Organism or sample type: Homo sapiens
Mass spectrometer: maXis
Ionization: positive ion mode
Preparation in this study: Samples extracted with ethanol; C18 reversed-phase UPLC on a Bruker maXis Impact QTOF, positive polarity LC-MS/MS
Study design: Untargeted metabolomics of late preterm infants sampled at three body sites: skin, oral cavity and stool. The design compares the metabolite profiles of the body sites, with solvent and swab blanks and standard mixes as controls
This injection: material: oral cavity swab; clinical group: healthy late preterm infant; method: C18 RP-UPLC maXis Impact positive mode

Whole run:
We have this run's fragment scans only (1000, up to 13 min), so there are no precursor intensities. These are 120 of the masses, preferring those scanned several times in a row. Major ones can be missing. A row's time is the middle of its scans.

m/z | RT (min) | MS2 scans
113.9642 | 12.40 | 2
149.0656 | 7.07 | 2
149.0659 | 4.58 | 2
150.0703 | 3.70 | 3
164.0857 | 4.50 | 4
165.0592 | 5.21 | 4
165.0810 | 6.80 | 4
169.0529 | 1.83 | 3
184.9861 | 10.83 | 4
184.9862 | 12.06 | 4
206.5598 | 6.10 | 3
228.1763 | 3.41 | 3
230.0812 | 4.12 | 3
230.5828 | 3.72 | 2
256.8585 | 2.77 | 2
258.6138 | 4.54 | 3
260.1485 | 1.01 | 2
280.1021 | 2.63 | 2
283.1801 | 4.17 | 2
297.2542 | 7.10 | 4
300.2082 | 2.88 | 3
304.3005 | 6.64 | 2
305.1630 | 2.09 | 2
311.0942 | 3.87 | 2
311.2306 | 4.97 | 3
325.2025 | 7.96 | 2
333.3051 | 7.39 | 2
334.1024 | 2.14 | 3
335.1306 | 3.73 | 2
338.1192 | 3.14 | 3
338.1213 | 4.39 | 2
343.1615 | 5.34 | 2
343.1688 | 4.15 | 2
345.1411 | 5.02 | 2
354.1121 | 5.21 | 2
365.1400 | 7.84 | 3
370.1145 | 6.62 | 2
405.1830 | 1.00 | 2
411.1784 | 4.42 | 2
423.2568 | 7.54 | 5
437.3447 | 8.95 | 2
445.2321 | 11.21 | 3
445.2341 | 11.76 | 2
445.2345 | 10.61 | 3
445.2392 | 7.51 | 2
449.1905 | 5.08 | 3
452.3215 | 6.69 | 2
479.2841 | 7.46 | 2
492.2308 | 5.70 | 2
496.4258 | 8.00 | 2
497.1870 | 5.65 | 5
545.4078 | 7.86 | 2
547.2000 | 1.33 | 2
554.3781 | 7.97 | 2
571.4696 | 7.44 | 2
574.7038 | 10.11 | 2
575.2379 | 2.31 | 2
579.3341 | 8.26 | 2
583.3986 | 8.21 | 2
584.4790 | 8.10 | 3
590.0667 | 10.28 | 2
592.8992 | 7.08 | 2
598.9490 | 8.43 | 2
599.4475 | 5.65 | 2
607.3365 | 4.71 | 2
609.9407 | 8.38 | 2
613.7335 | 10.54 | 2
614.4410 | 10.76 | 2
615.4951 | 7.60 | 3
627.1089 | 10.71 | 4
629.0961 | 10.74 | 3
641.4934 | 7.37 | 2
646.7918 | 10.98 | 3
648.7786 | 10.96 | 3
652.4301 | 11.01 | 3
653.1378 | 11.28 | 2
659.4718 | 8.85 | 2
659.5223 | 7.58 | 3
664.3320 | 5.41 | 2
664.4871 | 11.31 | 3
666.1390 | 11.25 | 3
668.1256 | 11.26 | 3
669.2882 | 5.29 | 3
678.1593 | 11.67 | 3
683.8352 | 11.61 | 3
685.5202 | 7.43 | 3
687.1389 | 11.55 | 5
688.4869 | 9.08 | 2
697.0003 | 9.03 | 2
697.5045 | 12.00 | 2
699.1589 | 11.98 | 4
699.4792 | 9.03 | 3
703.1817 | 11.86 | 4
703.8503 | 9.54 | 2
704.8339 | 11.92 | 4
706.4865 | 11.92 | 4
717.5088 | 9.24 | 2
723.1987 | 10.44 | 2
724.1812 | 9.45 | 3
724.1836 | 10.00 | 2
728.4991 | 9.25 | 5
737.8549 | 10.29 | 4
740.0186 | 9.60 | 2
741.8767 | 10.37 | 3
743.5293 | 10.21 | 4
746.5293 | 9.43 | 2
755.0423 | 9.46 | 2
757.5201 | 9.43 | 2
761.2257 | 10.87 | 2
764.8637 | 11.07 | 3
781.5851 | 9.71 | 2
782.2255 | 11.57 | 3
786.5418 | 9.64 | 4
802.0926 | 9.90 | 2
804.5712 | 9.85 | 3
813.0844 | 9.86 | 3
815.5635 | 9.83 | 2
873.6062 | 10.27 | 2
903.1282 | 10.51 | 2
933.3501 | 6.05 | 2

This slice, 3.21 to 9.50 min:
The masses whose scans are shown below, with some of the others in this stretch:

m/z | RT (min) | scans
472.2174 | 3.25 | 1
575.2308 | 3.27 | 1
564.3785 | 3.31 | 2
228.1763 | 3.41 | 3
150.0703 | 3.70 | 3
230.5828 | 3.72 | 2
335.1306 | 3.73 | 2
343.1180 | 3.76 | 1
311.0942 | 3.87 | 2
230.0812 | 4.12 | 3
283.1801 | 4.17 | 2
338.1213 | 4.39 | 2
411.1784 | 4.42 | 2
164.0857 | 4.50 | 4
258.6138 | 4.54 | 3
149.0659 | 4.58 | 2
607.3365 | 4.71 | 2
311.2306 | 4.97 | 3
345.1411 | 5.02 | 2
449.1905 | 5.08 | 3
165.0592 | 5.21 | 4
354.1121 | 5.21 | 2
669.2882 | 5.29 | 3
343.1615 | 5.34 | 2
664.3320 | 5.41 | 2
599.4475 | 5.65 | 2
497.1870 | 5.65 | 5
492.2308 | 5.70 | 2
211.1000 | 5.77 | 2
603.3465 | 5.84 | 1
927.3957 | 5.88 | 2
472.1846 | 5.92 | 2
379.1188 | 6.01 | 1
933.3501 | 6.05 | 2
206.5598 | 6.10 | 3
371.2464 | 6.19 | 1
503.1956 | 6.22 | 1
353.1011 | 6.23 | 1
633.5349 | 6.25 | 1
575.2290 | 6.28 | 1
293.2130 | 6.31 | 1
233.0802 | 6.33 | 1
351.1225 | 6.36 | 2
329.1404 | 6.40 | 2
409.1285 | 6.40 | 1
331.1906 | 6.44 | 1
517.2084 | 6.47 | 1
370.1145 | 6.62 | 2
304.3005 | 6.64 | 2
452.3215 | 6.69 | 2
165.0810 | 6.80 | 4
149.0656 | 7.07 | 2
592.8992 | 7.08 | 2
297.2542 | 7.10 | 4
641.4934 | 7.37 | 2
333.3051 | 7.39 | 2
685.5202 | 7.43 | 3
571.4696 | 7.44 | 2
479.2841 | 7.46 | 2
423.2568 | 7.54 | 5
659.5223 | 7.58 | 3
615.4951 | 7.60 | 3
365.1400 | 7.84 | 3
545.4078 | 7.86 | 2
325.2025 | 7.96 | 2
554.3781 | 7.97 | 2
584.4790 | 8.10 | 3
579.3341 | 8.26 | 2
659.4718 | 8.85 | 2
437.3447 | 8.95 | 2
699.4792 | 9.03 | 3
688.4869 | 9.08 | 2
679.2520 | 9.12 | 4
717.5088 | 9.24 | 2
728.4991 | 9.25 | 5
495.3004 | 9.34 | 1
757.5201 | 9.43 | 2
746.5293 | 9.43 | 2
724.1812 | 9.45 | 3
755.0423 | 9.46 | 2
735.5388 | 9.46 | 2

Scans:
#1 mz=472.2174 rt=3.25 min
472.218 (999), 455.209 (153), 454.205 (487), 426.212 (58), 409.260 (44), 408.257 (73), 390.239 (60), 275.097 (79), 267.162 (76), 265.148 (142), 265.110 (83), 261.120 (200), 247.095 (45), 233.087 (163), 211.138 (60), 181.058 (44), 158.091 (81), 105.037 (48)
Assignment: Losses from the precursor: H2O to 454.205, CH2O2 to 426.212. Candidate ion formulas, none certain: C26H34NO5S+, score 0.26.

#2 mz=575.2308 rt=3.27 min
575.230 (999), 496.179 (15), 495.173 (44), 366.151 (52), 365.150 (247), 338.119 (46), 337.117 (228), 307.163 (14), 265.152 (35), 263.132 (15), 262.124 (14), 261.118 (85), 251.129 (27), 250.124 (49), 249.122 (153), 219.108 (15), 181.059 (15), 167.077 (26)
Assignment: Ion formula probably C31H36NaO9+. A better scan would help confirm this.
Fragment ions: 337.117 C22H18NaO2+; 365.150 C24H22NaO2+; 575.230 precursor

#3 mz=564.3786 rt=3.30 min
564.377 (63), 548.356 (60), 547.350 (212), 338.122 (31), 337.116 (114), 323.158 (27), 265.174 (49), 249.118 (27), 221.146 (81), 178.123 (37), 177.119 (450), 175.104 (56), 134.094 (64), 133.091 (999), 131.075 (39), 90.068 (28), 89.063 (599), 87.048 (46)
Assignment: Ion formula probably C28H54NO10+. The call may need more than this one scan. Some main peaks are unassigned, so the spectrum may be mixed.

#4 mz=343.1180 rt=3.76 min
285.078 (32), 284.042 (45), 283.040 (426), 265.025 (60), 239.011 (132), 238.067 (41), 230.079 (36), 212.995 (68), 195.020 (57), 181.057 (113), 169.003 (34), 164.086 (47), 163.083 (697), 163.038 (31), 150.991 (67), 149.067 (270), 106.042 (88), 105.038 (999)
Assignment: Ion formula probably C19H19O6+. This ion alone may not settle the call. Some main peaks are unassigned, so the spectrum may be mixed.

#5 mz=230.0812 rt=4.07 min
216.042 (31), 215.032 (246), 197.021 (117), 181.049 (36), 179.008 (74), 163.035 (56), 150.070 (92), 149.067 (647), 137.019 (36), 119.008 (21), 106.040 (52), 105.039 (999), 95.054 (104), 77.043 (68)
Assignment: Candidate ion formulas, none certain: C11H11F3NO+, score 0.09.

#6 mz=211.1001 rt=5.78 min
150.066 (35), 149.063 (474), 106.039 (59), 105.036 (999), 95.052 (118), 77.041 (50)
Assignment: Candidate ion formulas, none certain: C8H19O4S+, score 0.26.

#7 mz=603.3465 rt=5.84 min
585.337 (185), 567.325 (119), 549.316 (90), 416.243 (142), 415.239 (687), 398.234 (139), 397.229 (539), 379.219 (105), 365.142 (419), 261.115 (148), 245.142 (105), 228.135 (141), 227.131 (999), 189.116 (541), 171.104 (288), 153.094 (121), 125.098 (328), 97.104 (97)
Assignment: Ion formula probably C30H51O12+. Some main peaks are unassigned, so the spectrum may be mixed.

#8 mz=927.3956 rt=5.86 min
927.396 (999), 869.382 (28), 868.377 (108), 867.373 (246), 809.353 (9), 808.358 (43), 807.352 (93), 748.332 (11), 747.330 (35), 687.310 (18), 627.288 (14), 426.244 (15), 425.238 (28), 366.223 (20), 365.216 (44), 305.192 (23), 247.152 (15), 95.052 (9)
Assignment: Losses from the precursor: C2H4O2 to 867.373, C6H12O6 to 747.330.

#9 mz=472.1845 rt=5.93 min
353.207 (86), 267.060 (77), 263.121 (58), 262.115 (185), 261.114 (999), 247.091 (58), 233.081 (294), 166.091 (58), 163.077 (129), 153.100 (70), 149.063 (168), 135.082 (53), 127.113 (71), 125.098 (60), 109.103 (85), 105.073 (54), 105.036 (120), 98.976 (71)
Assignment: Small ions: 125.098 C8H13O+, 109.103 C8H13+.

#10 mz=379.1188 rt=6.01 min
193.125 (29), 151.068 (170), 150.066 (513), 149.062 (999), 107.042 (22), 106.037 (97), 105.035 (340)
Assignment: Ion formula probably C20H20NaO6+.
Fragment ions: 105.035 C7H5O+; 149.062 C9H9O2+

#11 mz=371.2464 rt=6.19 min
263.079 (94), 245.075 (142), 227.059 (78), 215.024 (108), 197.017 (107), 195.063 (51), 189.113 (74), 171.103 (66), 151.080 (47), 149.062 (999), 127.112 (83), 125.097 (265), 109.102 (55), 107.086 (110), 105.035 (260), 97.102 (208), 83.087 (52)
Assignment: Small ions: 109.102 C8H13+, 97.102 C7H13+, 83.087 C6H11+.

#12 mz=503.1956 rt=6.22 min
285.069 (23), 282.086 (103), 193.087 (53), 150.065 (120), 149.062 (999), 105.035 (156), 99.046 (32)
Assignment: Ion C26H31O10+, likely [M+H]+ of C26H30O10; structure open. A better scan would help confirm this.
Fragment ions: 105.035 C7H5O+; 149.062 C9H9O2+; 193.087 C11H13O3+
Chance of each structure for C26H30O10 [M+H]+: O=C(CCC(=O)OCCOCCOC(=O)c1ccccc1)OCCOCCOC(=O)c1ccccc1 (in silico): 0.11; none of these: 0.89

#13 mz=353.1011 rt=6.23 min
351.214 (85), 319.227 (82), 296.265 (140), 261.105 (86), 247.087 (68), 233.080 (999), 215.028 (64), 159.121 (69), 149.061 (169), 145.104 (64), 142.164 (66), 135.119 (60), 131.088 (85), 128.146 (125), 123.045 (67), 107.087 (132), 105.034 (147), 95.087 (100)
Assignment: Ion C18H18NaO6+, likely [M+Na]+ of C18H18O6; structure open. A better scan would help confirm this.
Fragment ions: 95.087 C7H11+; 105.034 C7H5O+; 107.087 C8H11+; 123.045 C7H7O2+; 135.119 C10H15+; 149.061 C9H9O2+
Chance of each structure for C18H18O6 [M+Na]+: O=C(OCCOCCOC(=O)c1ccccc1O)c1ccccc1 (in silico): 0.18; none of these: 0.82

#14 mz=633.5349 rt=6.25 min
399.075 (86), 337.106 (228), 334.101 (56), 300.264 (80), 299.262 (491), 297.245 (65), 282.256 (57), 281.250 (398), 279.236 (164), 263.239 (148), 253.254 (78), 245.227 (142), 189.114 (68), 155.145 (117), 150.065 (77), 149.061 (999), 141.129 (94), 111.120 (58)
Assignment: Ion formula probably C36H73O8+. A better scan would help confirm this.
Fragment ions: 141.129 C9H17O+; 149.061 C9H9O2+; 155.145 C10H19O+; 189.114 C9H17O4+; 245.227 C18H29+; 253.254 C17H33O+; 263.239 C18H31O+; 281.250 C18H33O2+; 297.245 C18H33O3+; 299.262 C18H35O3+

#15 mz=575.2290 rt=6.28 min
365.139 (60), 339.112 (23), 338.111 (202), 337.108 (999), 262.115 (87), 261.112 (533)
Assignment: Ion formula probably C31H36NaO9+.

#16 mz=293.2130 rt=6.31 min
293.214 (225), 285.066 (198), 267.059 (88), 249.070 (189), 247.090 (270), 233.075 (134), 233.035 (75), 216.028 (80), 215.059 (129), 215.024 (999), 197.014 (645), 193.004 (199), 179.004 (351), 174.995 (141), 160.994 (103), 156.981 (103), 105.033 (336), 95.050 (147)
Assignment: Ion formula probably C18H29O3+. A better scan would help confirm this. Some main peaks are unassigned, so the spectrum may be mixed.

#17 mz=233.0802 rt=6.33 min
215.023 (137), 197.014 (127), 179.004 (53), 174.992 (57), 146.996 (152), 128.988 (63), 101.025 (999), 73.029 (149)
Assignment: [M+Na]+ of C11H14O4, probably 2-(2-Hydroxyethoxy)ethyl benzoate, O=C(OCCOCCO)c1ccccc1. This ion alone may not settle the call.
Fragment ions: 73.029 C3H5O2+ (loss of C8H9NaO2); 101.025 C4H5O3+ (loss of C7H9NaO)

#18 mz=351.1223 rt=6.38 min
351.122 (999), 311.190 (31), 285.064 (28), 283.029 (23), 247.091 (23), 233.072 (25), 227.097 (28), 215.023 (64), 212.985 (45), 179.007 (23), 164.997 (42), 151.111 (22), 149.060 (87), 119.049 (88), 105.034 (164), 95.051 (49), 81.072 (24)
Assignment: Ion formula C21H19O5+; adduct and structure open. A better scan would help confirm this.
Fragment ions: 95.051 C6H7O+; 105.034 C7H5O+; 119.049 C8H7O+; 149.060 C9H9O2+; 351.122 precursor

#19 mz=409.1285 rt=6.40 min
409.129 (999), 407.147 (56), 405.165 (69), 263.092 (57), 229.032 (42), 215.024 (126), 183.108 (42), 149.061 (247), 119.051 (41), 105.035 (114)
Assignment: Candidate ion formulas, none certain: C15H25N2O9S+, score 0.19.

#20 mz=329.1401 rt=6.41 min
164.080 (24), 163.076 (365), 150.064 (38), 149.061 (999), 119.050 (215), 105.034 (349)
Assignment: Tentatively 2-(2-benzoyloxyethoxy)ethyl 4-methylbenzoate, Cc1ccc(C(=O)OCCOCCOC(=O)c2ccccc2)cc1 (C19H20O5, [M+H]+). Class: Benzene and substituted derivatives.
Fragment ions: 105.034 C7H5O+; 119.050 C8H7O+; 149.061 C9H9O2+ (loss of C10H12O3); 163.076 C10H11O2+ (loss of C9H10O3)
Chance of each structure for C19H20O5 [M+H]+: 2-(2-benzoyloxyethoxy)ethyl 4-methylbenzoate, Cc1ccc(C(=O)OCCOCCOC(=O)c2ccccc2)cc1: 0.61; none of these: 0.39

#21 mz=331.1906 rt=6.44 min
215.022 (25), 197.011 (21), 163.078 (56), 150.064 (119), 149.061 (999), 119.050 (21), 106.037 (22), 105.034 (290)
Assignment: Tentatively 2-(2-heptoxyethoxy)ethyl benzoate, CCCCCCCOCCOCCOC(=O)c1ccccc1 (C18H28O4, [M+Na]+).
Fragment ions: 105.034 C7H5O+; 149.061 C9H9O2+ (loss of C9H19NaO2)
Chance of each structure for C18H28O4 [M+Na]+: 2-(2-heptoxyethoxy)ethyl benzoate, CCCCCCCOCCOCCOC(=O)c1ccccc1: 0.58; none of these: 0.42

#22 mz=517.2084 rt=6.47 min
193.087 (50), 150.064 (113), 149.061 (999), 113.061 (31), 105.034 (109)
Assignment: Ion formula probably C27H33O10+.
Fragment ions: 105.034 C7H5O+; 149.061 C9H9O2+; 193.087 C11H13O3+

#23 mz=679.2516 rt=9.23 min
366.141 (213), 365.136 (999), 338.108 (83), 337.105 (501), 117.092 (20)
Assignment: Candidate ion formulas, none certain: C29H43O18+, score 0.08.

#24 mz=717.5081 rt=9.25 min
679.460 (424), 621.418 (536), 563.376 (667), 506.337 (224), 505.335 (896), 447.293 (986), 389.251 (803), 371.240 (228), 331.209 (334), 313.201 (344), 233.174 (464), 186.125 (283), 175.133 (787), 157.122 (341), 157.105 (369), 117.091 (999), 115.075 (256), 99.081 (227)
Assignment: Not annotated.

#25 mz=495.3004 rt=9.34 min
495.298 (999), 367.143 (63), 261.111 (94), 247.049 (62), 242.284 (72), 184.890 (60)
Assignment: Ion formula C29H45NaO3P+; adduct and structure open. This ion alone may not settle the call.

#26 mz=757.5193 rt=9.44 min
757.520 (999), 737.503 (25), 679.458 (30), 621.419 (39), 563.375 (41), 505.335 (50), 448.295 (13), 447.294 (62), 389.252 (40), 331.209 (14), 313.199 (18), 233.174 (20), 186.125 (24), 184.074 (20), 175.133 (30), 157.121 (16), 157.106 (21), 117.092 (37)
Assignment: Ion formula probably C42H75N2NaO6P+. This ion alone may not settle the call.
Fragment ions: 117.092 C6H13O2+; 157.121 C9H17O2+; 175.133 C9H19O3+; 186.125 C11H17NNa+; 447.294 C20H45N2NaO5P+; 757.520 precursor

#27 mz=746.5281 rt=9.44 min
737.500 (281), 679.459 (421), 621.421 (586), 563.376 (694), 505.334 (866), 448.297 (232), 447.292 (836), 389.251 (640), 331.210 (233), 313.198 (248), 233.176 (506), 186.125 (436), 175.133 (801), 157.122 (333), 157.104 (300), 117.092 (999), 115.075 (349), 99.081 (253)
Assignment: Unknown.

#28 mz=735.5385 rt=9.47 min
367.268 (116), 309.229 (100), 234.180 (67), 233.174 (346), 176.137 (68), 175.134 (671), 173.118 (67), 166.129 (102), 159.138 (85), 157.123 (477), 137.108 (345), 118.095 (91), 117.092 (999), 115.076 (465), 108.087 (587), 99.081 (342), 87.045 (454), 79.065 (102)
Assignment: Ion formula probably C42H76N2O6P+. A better scan would help confirm this.
Fragment ions: 87.045 C4H7O2+; 99.081 C6H11O+; 115.076 C6H11O2+; 117.092 C6H13O2+; 157.123 C9H17O2+; 159.138 C9H19O2+; 173.118 C9H17O3+; 175.134 C9H19O3+; 367.268 C17H40N2O4P+

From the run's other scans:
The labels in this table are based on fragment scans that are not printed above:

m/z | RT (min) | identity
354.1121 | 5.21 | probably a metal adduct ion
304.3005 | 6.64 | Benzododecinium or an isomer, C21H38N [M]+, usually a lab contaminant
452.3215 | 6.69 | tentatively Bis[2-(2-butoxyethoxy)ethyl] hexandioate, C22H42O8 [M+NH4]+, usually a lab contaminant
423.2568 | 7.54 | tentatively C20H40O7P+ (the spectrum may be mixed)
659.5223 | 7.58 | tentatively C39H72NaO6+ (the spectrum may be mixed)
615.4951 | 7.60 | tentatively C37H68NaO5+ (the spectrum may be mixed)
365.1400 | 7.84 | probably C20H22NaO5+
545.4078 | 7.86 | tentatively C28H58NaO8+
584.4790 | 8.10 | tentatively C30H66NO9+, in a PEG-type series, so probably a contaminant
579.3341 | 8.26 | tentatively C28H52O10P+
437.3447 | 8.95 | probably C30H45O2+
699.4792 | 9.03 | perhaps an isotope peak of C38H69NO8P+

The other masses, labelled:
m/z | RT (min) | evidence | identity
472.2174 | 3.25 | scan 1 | unlabelled
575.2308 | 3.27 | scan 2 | tentatively C31H36NaO9+
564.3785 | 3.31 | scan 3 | tentatively C28H54NO10+ (the spectrum may be mixed), in a PEG-type series, so probably a contaminant
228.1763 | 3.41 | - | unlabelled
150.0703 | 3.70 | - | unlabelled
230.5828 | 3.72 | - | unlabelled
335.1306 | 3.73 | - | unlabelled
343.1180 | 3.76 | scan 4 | tentatively C19H19O6+ (the spectrum may be mixed)
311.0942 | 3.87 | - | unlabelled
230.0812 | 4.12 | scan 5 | unlabelled
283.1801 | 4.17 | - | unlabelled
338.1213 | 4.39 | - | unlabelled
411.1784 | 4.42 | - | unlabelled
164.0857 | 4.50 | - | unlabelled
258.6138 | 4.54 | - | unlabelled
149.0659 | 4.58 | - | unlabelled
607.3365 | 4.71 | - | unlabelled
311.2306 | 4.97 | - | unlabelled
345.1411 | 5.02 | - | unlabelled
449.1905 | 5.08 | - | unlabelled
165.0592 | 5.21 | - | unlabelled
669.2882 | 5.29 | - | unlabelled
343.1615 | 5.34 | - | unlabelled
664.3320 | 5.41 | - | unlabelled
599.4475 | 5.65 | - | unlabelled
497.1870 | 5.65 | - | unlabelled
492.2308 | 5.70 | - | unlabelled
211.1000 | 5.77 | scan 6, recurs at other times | unlabelled (perhaps background, or a peak's tail)
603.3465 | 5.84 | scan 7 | tentatively C30H51O12+ (the spectrum may be mixed)
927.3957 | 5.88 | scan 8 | unlabelled
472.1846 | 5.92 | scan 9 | unlabelled
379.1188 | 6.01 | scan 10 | tentatively C20H20NaO6+
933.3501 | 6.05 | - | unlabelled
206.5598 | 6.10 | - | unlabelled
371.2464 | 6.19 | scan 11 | unlabelled
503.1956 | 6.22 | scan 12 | probably C26H30O10 [M+H]+
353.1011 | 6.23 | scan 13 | probably C18H18O6 [M+Na]+
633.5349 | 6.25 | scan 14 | tentatively C36H73O8+
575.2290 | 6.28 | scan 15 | tentatively C31H36NaO9+
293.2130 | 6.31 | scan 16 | tentatively C18H29O3+ (the spectrum may be mixed)
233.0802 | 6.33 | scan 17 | likely 2-(2-Hydroxyethoxy)ethyl benzoate, C11H14O4 [M+Na]+, usually a lab contaminant
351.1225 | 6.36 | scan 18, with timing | probably C21H19O5+, though it may just be [M+Na]+ of the molecule that gives 329.1404 (tentatively 2-(2-benzoyloxyethoxy)ethyl 4-methylbenzoate), usually a lab contaminant
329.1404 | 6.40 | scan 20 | tentatively 2-(2-benzoyloxyethoxy)ethyl 4-methylbenzoate, C19H20O5 [M+H]+, usually a lab contaminant
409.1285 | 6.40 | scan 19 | unlabelled
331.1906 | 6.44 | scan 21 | tentatively 2-(2-heptoxyethoxy)ethyl benzoate, C18H28O4 [M+Na]+, usually a lab contaminant
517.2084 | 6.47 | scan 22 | tentatively C27H33O10+
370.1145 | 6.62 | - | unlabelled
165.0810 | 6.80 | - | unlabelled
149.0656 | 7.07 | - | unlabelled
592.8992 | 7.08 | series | probably a PEG-type polymer or detergent, one of a series 44.026 Da apart in neutral mass
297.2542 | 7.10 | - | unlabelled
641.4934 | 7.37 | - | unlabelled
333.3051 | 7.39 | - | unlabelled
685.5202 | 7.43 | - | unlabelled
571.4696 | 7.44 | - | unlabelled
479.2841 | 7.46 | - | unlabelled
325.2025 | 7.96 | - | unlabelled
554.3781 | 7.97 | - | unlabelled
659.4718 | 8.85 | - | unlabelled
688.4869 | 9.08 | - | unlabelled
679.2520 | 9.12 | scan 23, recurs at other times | unlabelled (perhaps background, or a peak's tail)
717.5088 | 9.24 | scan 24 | unlabelled
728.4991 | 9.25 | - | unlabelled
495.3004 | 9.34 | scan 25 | probably C29H45NaO3P+
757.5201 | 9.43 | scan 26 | tentatively C42H75N2NaO6P+
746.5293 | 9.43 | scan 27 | unlabelled
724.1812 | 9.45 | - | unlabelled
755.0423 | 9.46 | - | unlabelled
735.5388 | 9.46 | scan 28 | tentatively C42H76N2O6P+